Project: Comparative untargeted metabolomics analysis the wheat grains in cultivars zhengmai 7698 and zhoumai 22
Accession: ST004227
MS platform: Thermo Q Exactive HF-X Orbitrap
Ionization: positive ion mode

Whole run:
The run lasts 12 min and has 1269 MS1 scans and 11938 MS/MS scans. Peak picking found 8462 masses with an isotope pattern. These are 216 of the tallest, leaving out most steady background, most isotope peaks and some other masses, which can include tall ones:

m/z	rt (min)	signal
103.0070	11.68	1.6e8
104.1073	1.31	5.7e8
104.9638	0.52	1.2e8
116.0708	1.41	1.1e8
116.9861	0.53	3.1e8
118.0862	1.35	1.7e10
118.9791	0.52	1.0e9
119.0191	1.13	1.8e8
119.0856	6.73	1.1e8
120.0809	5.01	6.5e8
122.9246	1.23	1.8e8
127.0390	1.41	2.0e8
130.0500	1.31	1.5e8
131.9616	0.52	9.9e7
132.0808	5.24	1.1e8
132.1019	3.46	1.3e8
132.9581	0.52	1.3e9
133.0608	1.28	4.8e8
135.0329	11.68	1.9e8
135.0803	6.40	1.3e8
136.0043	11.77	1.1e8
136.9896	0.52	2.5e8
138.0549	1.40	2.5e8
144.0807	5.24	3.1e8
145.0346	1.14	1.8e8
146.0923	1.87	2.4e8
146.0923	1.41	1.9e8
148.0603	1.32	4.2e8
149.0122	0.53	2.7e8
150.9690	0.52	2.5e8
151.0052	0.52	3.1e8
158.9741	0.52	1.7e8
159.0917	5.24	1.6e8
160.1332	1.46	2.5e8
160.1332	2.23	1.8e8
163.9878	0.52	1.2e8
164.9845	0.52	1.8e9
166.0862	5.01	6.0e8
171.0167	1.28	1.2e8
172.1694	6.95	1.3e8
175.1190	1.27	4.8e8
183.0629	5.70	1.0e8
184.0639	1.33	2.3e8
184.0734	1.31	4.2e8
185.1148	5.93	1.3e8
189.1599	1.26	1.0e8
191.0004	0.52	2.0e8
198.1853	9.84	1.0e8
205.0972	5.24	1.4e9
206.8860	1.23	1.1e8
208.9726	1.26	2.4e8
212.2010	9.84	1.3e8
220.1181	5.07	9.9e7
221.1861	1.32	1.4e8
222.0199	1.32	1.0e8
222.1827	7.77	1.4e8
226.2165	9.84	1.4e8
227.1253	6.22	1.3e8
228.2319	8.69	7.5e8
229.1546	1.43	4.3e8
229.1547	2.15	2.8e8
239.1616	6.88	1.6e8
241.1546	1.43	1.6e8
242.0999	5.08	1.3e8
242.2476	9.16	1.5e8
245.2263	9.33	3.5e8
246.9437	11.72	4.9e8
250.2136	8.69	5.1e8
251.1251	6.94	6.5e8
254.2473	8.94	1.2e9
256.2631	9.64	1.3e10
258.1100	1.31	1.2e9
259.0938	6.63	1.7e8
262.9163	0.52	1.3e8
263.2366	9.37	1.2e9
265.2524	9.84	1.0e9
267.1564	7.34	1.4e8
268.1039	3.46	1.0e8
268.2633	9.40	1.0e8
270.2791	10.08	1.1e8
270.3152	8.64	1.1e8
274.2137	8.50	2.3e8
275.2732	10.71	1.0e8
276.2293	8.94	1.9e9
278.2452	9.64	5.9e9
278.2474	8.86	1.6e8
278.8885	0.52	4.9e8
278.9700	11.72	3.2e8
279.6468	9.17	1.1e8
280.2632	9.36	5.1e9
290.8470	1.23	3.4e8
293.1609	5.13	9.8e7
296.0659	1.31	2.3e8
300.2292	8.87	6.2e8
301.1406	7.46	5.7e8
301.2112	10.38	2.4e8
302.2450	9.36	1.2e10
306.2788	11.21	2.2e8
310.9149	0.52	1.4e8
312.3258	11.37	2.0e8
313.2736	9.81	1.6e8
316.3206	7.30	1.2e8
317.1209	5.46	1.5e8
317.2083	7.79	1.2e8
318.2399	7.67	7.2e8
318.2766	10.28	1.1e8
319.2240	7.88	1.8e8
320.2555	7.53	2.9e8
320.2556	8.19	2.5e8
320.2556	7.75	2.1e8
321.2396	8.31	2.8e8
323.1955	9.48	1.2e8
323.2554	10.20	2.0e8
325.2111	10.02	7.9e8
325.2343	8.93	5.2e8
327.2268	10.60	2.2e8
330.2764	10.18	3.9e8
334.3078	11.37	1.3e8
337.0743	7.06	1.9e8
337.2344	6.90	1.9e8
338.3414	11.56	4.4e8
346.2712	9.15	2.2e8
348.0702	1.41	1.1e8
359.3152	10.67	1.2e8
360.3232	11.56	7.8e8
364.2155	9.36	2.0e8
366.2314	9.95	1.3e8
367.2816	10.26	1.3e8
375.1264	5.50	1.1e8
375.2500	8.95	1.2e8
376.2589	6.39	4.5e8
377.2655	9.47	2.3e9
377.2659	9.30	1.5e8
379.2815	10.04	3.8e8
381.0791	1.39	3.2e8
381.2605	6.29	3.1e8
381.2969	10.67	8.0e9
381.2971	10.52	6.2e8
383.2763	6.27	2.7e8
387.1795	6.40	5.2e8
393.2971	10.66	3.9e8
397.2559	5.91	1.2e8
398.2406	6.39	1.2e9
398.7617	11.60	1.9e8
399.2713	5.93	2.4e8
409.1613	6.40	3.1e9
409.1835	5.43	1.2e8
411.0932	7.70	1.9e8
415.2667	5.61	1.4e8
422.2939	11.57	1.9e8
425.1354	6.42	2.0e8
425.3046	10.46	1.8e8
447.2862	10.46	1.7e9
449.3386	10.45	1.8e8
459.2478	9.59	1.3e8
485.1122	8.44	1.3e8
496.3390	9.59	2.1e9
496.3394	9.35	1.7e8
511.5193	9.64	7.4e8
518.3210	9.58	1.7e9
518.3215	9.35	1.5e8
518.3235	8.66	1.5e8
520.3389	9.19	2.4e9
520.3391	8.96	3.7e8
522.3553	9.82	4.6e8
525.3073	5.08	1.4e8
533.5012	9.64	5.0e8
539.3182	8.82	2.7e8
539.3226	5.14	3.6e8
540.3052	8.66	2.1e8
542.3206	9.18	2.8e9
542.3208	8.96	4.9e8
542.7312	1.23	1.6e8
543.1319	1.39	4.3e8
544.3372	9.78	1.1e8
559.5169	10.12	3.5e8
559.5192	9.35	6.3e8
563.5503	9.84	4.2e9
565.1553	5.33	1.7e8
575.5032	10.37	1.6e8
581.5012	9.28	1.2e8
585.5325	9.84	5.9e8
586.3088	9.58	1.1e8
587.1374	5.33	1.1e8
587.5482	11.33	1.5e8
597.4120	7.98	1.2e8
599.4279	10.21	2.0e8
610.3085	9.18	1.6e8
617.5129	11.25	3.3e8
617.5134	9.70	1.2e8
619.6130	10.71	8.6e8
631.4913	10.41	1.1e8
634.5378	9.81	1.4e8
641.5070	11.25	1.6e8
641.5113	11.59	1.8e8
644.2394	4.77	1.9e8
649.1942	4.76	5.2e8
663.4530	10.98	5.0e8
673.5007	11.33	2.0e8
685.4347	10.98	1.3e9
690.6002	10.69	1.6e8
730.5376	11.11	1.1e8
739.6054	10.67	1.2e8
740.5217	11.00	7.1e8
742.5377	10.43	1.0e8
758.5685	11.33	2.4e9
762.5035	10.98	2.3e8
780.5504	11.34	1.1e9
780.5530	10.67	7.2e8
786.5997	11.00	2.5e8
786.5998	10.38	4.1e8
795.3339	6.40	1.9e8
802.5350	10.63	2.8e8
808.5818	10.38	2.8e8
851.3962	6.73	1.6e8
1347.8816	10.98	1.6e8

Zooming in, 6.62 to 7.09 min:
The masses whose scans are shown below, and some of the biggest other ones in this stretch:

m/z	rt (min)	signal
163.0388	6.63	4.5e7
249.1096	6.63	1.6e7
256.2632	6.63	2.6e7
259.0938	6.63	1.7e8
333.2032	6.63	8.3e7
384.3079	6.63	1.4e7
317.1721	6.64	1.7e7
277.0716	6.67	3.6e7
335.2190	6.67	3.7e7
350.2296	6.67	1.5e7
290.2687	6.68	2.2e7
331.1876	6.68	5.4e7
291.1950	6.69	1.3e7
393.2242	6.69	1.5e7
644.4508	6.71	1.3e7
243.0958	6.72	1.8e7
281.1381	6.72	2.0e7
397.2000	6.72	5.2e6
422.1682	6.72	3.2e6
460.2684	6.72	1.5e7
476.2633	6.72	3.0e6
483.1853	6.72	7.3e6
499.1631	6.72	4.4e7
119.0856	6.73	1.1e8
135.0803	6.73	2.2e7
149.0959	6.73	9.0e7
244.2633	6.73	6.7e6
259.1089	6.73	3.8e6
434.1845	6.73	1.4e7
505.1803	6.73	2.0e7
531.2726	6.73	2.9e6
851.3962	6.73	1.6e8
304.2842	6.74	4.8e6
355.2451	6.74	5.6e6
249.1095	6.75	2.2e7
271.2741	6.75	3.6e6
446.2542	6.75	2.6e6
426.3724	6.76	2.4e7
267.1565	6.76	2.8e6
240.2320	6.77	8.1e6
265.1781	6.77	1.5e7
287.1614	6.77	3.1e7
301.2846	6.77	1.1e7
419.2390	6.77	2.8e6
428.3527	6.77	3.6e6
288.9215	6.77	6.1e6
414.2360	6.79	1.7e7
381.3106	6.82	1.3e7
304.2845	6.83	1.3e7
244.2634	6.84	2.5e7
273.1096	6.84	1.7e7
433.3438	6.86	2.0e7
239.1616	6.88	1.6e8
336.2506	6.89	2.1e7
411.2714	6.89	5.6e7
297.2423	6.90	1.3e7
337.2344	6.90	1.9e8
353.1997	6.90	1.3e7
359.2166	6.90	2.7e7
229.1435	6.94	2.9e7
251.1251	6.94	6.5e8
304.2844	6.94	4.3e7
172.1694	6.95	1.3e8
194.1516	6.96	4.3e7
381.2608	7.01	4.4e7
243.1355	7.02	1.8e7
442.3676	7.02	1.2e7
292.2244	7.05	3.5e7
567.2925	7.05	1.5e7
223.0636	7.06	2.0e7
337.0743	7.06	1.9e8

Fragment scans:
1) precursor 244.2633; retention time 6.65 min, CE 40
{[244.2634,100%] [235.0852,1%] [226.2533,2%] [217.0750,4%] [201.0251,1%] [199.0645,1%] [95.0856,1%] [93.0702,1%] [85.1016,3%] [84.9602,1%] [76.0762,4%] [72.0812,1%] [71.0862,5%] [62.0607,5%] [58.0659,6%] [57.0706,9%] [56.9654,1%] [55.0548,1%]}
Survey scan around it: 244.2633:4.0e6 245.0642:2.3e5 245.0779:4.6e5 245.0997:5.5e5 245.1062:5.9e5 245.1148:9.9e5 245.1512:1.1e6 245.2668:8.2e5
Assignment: C15H34NO+; most likely C15H33NO as [M+H]+. No structure assigned. Confidence 0.86.
Peak formulas, by exact mass: 55.0548: C4H7+; 57.0706: C4H9+ (C11H25NO lost); 58.0659: C3H8N+ (C12H26O lost); 62.0607: C2H8NO+ (C13H26 lost); 71.0862: C5H11+ (C10H23NO lost); 72.0812: C4H10N+ (C11H24O lost); 76.0762: C3H10NO+ (C12H24 lost); 85.1016: C6H13+ (C9H21NO lost); 95.0856: C7H11+; 226.2533: C15H32N+ (H2O lost); 244.2634: C15H34NO+ (precursor)

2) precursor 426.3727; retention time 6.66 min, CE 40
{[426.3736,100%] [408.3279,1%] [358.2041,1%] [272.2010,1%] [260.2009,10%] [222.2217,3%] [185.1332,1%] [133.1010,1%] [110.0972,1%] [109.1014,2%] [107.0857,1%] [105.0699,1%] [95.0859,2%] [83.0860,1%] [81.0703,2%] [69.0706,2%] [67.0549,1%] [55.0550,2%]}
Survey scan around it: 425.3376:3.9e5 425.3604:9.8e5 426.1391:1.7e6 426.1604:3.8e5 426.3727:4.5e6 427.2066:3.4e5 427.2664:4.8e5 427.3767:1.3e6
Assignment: Ion formula probably C29H48NO+. Confidence 0.63.
Peak formulas, by exact mass: 55.0550: C4H7+; 67.0549: C5H7+; 69.0706: C5H9+; 81.0703: C6H9+; 83.0860: C6H11+; 95.0859: C7H11+; 105.0699: C8H9+; 107.0857: C8H11+; 109.1014: C8H13+; 110.0972: C7H12N+; 133.1010: C10H13+; 185.1332: C14H17+; 222.2217: C15H28N+; 260.2009: C17H26NO+ (C12H22 lost); 272.2010: C18H26NO+ (C11H22 lost); 426.3736: C29H48NO+ (precursor)

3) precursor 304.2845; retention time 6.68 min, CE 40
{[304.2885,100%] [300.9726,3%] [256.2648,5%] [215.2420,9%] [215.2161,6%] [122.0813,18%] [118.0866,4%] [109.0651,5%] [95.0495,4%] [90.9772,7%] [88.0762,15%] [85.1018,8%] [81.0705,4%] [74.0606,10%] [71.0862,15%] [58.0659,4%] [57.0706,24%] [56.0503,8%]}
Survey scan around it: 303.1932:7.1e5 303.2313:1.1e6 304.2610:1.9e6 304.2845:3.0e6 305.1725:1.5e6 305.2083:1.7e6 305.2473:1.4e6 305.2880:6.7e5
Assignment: Candidate ion formulas, none certain: C17H38NO3+ 0.70. Assuming C17H38NO3+: assigned ions: 256.2648 C16H34NO+, 122.0813 C4H12NO3+, 118.0866 C5H12NO2+, 109.0651 C7H9O+, 95.0495 C6H7O+, 88.0762 C4H10NO+, 85.1018 C6H13+, 81.0705 C6H9+, 74.0606 C3H8NO+, 71.0862 C5H11+, 58.0659 C3H8N+, 57.0706 C4H9+, 56.0503 C3H6N+.

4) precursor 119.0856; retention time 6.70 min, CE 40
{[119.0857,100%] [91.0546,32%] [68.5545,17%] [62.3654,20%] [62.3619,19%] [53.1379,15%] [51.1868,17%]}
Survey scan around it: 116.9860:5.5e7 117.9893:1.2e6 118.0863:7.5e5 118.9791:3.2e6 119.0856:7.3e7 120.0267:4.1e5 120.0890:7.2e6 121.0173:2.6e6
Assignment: Ion formula C9H11+; adduct and structure open. A better scan would help confirm this.

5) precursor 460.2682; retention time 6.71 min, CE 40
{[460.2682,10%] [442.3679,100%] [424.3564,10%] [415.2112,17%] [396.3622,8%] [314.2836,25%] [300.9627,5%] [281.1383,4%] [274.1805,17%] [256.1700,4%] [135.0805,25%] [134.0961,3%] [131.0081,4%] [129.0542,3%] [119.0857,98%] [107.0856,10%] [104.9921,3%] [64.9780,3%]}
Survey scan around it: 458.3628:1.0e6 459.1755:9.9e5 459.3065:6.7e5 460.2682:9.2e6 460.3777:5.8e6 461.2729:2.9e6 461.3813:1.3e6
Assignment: Precursor loses C2H7N to 415.2112. Small ions: 119.0857 C9H11+, 107.0856 C8H11+.

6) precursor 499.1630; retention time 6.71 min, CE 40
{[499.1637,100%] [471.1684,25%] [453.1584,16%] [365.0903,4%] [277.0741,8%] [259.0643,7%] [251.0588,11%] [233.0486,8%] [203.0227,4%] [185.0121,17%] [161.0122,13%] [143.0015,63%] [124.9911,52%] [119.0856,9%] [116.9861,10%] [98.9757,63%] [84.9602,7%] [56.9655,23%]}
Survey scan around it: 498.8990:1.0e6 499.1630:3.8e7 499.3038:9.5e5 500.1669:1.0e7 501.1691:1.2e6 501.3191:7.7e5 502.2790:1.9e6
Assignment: Precursor loses CO to 471.1684, CH2O2 to 453.1584. Small ions: 119.0856 C9H11+.

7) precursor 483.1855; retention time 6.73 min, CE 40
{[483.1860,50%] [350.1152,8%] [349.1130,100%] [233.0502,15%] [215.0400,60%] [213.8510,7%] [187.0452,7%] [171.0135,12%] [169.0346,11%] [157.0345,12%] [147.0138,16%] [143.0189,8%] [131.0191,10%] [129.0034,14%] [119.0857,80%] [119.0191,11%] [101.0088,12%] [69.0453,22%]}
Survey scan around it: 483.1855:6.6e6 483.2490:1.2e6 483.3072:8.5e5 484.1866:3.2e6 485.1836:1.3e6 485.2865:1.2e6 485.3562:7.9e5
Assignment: Small ions: 119.0857 C9H11+, 69.0453 C3H5N2+.

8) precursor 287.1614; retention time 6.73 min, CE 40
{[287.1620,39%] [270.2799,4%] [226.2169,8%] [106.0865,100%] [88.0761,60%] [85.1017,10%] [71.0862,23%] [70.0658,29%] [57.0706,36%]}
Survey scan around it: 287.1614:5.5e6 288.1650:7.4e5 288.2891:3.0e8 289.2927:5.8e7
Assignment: Small ions: 106.0865 C4H12NO2+, 88.0761 C4H10NO+, 85.1017 C6H13+, 71.0862 C5H11+, 70.0658 C4H8N+, 57.0706 C4H9+.

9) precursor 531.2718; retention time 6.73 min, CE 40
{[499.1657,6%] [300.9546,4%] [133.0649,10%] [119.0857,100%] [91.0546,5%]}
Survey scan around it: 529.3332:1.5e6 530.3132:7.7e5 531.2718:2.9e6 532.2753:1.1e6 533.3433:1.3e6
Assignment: Small ions: 119.0857 C9H11+, 91.0546 C7H7+.

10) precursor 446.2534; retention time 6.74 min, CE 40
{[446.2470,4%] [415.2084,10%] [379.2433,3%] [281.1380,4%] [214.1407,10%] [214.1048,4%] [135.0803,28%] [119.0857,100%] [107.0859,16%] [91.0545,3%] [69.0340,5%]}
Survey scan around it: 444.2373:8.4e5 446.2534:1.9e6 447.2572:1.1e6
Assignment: C25H36NO6+; most likely C25H32O6 as [M+NH4]+. No structure assigned. Confidence 0.88.
Peak formulas, by exact mass: 69.0340: C4H5O+; 107.0859: C8H11+; 119.0857: C9H11+; 135.0803: C9H11O+; 281.1380: C15H21O5+ (C10H15NO lost)
Candidates for C25H32O6 [M+NH4]+, with the chance of each: 0.13 Cc1ccc(C2OC(C(O)CO)C3OC(c4ccc(C)c(C)c4)OC(C)C3O2)cc1C; 0.09 Cc1ccc(C2OC3COC(c4ccc(C(C)C)cc4)OC3C(C(O)CO)O2)cc1C; 0.05 Cc1ccc(C2OCC3OC(c4ccc(C(C)C)cc4)OC(C(O)CO)C3O2)cc1C; 0.73 other

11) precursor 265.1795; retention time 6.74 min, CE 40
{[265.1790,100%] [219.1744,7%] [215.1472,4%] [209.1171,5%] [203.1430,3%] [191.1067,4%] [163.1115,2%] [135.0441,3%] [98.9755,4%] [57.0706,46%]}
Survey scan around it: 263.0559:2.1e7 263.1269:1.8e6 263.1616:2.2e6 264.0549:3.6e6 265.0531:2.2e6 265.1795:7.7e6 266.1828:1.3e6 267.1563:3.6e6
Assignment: Ion formula C16H25O3+; adduct and structure open. Confidence 1.00.
Peak formulas, by exact mass: 57.0706: C4H9+; 135.0441: C8H7O2+ (C8H18O lost); 163.1115: C11H15O+ (C5H10O2 lost); 191.1067: C12H15O2+ (C4H10O lost); 203.1430: C14H19O+ (C2H6O2 lost); 209.1171: C12H17O3+ (C4H8 lost); 219.1744: C15H23O+ (CH2O2 lost); 265.1790: C16H25O3+ (precursor)

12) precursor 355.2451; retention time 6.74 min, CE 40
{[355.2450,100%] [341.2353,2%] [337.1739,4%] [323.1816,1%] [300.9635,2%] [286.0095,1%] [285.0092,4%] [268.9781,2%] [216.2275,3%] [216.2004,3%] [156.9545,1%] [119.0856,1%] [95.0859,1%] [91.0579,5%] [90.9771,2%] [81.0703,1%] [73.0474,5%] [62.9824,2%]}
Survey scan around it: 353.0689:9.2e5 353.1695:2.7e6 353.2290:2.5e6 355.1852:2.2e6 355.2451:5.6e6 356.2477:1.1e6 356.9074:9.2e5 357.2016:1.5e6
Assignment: Ion formula probably C18H36NaO5+. This ion alone may not settle the call.

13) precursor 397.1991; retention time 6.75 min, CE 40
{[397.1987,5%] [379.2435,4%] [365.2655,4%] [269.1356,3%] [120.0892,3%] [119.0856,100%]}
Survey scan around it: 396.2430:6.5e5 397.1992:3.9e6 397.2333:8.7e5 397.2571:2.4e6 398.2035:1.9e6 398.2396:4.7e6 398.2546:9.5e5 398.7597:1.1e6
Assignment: Ion formula C24H29O5+; adduct and structure open. Confidence 0.96.
Peak formulas, by exact mass: 119.0856: C9H11+; 397.1987: C24H29O5+ (precursor)
Candidates for C24H30O6 [M+H-H2O]+, with the chance of each: 0.21 Dimethyldibenzylidene sorbitol, Cc1ccc(C2OC3COC(c4ccc(C)c(C)c4)OC3C(C(O)CO)O2)cc1C; 0.07 Cc1ccc(C)c(C2OC3COC(c4cc(C)ccc4C)OC3C(C(O)CO)O2)c1; 0.72 other

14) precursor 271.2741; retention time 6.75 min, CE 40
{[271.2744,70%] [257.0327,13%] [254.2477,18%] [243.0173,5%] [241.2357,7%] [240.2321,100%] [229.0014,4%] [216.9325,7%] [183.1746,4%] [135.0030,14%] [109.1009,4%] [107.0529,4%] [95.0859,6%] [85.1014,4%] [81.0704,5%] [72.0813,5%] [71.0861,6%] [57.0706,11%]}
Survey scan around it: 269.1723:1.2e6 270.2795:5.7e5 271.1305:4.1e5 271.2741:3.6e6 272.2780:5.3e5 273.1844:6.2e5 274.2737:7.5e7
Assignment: Tentatively N-[3-(methylamino)propyl]dodecanamide, CCCCCCCCCCCC(=O)NCCCNC or a related isomer (C16H34N2O, [M+H]+). Confidence 0.59.
Peak formulas, by exact mass: 57.0706: C4H9+; 71.0861: C5H11+; 72.0813: C4H10N+ (C12H25NO lost); 81.0704: C6H9+; 95.0859: C7H11+; 240.2321: C15H30NO+ (CH5N lost); 254.2477: C16H32NO+ (NH3 lost); 271.2744: C16H35N2O+ (precursor)

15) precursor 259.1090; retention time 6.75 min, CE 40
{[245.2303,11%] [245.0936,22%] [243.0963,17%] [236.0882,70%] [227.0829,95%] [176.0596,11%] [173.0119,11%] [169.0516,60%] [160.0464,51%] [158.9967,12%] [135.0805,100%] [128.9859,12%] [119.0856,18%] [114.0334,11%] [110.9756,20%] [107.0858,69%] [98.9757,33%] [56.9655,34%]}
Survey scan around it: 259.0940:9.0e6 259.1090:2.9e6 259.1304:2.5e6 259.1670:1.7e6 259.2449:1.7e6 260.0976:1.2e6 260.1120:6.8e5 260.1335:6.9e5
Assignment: Precursor loses CH4O to 227.0829. Small ions: 119.0856 C9H11+, 107.0858 C8H11+. The spectrum may be mixed.

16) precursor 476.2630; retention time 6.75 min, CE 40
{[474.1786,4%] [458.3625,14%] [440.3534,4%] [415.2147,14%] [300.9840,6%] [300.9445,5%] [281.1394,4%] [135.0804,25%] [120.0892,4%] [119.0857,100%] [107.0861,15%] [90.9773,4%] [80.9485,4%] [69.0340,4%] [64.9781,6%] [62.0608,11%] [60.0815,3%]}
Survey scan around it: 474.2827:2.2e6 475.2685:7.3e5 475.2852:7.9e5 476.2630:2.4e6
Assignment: Small ions: 119.0857 C9H11+, 107.0861 C8H11+, 62.0608 C2H8NO+. Candidate ion formulas, none certain: C26H38NO7+ 0.23.

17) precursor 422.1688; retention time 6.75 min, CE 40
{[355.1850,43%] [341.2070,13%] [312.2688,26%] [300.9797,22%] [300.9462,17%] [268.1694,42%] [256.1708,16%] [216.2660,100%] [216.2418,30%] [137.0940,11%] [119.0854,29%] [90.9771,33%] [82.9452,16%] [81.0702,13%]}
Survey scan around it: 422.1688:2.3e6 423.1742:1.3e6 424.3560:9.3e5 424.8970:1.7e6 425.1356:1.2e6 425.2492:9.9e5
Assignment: Small ions: 119.0854 C9H11+, 81.0702 C6H9+.

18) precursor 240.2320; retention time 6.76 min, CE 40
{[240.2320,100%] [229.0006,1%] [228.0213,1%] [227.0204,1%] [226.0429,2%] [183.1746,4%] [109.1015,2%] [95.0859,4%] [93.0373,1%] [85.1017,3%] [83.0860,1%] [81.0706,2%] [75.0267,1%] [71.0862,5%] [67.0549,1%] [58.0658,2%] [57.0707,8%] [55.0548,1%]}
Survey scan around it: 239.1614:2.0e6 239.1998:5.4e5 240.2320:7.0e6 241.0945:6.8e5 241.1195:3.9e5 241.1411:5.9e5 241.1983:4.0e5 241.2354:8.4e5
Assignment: Ion formula C15H30NO+; adduct and structure open. Confidence 1.00.
Peak formulas, by exact mass: 55.0548: C4H7+ (C11H23NO lost); 57.0707: C4H9+ (C11H21NO lost); 58.0658: C3H8N+ (C12H22O lost); 67.0549: C5H7+ (C10H23NO lost); 71.0862: C5H11+ (C10H19NO lost); 81.0706: C6H9+ (C9H21NO lost); 83.0860: C6H11+ (C9H19NO lost); 85.1017: C6H13+ (C9H17NO lost); 95.0859: C7H11+ (C8H19NO lost); 109.1015: C8H13+ (C7H17NO lost); 183.1746: C12H23O+ (C3H7N lost); 240.2320: C15H30NO+ (precursor)
Candidates for C15H31NO2 [M+H-H2O]+, with the chance of each: 0.15 Lauric isopropanolamide, CCCCCCCCCCCC(=O)NCC(C)O; 0.08 N-(3-hydroxypropyl)dodecanamide, CCCCCCCCCCCC(=O)NCCCO; 0.77 other

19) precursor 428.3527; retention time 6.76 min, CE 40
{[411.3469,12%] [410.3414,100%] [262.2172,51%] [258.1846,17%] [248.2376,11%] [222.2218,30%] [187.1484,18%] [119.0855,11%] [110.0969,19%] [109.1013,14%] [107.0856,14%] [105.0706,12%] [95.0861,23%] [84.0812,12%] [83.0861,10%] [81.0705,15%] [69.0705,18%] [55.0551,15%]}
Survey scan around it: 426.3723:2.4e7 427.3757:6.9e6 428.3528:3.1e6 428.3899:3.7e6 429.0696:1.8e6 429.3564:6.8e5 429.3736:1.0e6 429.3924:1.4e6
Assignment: Ion formula probably C28H46NO2+. A better scan would help confirm this. Confidence 0.79. The spectrum may be mixed.
Peak formulas, by exact mass: 55.0551: C4H7+; 69.0705: C5H9+; 81.0705: C6H9+; 83.0861: C6H11+; 84.0812: C5H10N+; 95.0861: C7H11+; 105.0706: C8H9+; 107.0856: C8H11+; 109.1013: C8H13+; 110.0969: C7H12N+; 119.0855: C9H11+; 187.1484: C14H19+; 222.2218: C15H28N+; 248.2376: C17H30N+ (C11H16O2 lost); 258.1846: C17H24NO+ (C11H22O lost); 262.2172: C17H28NO+ (C11H18O lost); 410.3414: C28H44NO+ (H2O lost)

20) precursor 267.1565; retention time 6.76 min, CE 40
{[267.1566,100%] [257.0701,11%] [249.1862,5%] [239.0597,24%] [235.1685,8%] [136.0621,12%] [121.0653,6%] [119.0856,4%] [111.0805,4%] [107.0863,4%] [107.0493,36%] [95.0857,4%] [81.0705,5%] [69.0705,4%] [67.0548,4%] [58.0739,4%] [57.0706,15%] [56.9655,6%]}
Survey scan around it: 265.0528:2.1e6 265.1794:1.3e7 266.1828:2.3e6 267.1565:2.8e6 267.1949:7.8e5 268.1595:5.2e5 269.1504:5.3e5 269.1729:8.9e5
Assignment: Small ions: 136.0621 C5H6N5+, 95.0857 C7H11+, 81.0705 C6H9+, 69.0705 C5H9+, 67.0548 C5H7+, 57.0706 C4H9+.

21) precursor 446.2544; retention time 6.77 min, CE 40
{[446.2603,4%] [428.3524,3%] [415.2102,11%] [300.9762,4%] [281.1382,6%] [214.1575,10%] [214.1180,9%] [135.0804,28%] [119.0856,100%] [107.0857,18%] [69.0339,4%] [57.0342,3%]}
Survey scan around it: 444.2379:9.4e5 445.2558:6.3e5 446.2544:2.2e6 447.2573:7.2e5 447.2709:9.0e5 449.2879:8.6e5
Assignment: C25H36NO6+; most likely C25H32O6 as [M+NH4]+. No structure assigned. Confidence 0.88.
Peak formulas, by exact mass: 107.0857: C8H11+; 119.0856: C9H11+; 135.0804: C9H11O+; 281.1382: C15H21O5+ (C10H15NO lost)
Candidates for C25H32O6 [M+NH4]+, with the chance of each: 0.13 Cc1ccc(C2OC(C(O)CO)C3OC(c4ccc(C)c(C)c4)OC(C)C3O2)cc1C; 0.09 Cc1ccc(C2OC3COC(c4ccc(C(C)C)cc4)OC3C(C(O)CO)O2)cc1C; 0.05 Cc1ccc(C2OCC3OC(c4ccc(C(C)C)cc4)OC(C(O)CO)C3O2)cc1C; 0.73 other

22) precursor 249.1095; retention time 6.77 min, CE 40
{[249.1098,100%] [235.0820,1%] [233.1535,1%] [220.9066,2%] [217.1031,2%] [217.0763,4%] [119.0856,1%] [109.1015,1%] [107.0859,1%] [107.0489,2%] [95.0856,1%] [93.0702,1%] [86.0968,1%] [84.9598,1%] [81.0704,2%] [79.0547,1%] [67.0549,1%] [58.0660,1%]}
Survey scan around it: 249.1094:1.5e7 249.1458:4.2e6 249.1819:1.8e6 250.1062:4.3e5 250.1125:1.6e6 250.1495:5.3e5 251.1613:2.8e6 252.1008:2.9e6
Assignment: Small ions: 119.0856 C9H11+, 109.1015 C8H13+, 107.0859 C8H11+, 95.0856 C7H11+, 93.0702 C7H9+, 86.0968 C5H12N+, 81.0704 C6H9+, 79.0547 C6H7+, 67.0549 C5H7+, 58.0660 C3H8N+.

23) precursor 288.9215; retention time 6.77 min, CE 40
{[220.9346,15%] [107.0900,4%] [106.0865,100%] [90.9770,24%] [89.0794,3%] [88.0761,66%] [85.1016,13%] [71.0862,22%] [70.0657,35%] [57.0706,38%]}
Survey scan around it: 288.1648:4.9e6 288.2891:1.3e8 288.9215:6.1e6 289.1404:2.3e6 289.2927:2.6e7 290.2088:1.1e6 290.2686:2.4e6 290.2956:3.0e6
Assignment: Likely inorganic or metal-containing ion. A better scan would help confirm this. Confidence 0.78. The spectrum may be mixed.

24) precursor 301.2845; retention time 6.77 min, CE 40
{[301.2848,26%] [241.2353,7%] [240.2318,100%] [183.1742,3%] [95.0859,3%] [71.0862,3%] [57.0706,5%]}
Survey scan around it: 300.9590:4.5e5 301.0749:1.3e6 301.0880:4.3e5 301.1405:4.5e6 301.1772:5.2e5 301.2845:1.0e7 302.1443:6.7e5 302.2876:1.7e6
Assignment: [M+H]+ of C17H36N2O2; probably lauramidopropyl dimethylamine oxide, CCCCCCCCCCCC(=O)NCCC[N+](C)(C)[O-] or a near isomer. Confidence 0.75.
Peak formulas, by exact mass: 57.0706: C4H9+; 240.2318: C15H30NO+ (C2H7NO lost); 301.2848: C17H37N2O2+ (precursor)

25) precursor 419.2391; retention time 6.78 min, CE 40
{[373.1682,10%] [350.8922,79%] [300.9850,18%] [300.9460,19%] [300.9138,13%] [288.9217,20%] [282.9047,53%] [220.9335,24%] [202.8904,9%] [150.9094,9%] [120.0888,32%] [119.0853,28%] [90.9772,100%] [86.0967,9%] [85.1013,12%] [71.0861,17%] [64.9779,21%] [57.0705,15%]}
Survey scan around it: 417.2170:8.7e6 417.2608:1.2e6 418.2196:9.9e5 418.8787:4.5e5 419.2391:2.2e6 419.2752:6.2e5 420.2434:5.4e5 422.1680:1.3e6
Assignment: Small ions: 119.0853 C9H11+, 86.0967 C5H12N+, 85.1013 C6H13+, 71.0861 C5H11+, 57.0705 C4H9+.

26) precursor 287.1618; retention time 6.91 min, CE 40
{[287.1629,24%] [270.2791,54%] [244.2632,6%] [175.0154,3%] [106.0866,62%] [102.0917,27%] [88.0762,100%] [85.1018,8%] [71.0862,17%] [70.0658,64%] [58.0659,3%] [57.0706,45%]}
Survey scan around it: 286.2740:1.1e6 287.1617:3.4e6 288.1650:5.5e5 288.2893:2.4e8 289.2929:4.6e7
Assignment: Small ions: 106.0866 C4H12NO2+, 102.0917 C5H12NO+, 88.0762 C4H10NO+, 85.1018 C6H13+, 71.0862 C5H11+, 70.0658 C4H8N+, 57.0706 C4H9+.

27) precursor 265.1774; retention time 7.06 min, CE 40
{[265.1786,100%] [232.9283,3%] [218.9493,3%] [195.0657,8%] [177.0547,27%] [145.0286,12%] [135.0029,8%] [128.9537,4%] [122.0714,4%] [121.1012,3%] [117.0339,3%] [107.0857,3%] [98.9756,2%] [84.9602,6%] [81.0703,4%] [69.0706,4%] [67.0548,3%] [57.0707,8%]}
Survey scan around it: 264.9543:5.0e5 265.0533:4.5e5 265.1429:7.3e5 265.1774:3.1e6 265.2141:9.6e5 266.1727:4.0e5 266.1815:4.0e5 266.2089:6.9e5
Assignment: Ion formula probably C14H26NaO3+. A better scan would help confirm this. The spectrum may be mixed.

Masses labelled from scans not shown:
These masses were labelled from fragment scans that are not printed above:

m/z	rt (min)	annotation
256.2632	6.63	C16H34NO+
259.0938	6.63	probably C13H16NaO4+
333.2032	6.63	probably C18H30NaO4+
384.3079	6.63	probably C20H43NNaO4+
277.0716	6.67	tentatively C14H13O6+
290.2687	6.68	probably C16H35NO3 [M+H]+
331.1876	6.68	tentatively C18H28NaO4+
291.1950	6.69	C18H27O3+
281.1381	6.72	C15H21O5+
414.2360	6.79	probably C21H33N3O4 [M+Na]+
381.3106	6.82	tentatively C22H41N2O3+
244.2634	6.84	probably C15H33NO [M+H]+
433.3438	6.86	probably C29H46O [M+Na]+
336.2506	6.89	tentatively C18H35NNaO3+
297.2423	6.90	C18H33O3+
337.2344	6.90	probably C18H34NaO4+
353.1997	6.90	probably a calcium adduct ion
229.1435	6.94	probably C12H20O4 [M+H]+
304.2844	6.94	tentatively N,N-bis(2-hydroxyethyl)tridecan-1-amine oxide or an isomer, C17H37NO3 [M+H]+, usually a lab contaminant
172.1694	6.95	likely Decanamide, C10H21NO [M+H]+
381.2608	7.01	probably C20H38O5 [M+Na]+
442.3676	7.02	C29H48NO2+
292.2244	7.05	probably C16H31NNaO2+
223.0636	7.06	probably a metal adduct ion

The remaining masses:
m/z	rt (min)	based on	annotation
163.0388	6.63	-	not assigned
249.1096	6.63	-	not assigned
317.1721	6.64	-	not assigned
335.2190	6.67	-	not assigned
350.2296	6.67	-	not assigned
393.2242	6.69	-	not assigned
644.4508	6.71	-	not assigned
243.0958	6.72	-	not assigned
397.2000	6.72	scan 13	C24H29O5+
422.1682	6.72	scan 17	not assigned
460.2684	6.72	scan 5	not assigned
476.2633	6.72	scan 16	not assigned
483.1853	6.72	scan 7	not assigned
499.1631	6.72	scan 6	not assigned
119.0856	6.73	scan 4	probably C9H11+
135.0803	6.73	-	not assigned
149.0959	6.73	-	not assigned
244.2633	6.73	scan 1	probably C15H33NO [M+H]+
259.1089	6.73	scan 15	not assigned
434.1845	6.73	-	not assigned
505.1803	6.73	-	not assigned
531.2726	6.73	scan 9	not assigned
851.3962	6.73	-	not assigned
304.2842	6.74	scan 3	not assigned
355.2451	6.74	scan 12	tentatively C18H36NaO5+
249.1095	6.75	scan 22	not assigned
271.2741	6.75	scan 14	tentatively N-[3-(methylamino)propyl]dodecanamide or an isomer, C16H34N2O [M+H]+, usually a lab contaminant
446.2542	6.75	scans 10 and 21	probably C25H32O6 [M+NH4]+
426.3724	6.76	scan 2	tentatively C29H48NO+
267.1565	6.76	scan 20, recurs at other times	not assigned (perhaps background, or a peak's tail)
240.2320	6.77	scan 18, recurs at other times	C15H30NO+ (perhaps background, or a peak's tail)
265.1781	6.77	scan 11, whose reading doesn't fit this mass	not assigned
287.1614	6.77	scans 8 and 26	not assigned
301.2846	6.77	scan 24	likely lauramidopropyl dimethylamine oxide or an isomer, C17H36N2O2 [M+H]+, usually a lab contaminant
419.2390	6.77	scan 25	not assigned
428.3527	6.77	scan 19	tentatively C28H46NO2+ (the spectrum may be mixed)
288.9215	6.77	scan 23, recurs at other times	probably an inorganic or metal-containing ion (perhaps background, or a peak's tail)
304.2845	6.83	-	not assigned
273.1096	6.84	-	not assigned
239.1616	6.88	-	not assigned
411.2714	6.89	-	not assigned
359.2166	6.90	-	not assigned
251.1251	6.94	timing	probably [M+Na]+ of the molecule that gives 229.1435 (C12H20O4)
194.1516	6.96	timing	probably [M+Na]+ of the molecule that gives 172.1694 (likely Decanamide)
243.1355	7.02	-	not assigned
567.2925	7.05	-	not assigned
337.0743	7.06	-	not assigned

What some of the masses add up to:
- At 6.94 min, 2 masses probably come from one molecule, C12H20O4: 229.1435 [M+H]+ and 251.1251 [M+Na]+.
- At 6.95 min, 2 masses probably come from one molecule, likely Decanamide (C10H21NO): 172.1694 [M+H]+ and 194.1516 [M+Na]+.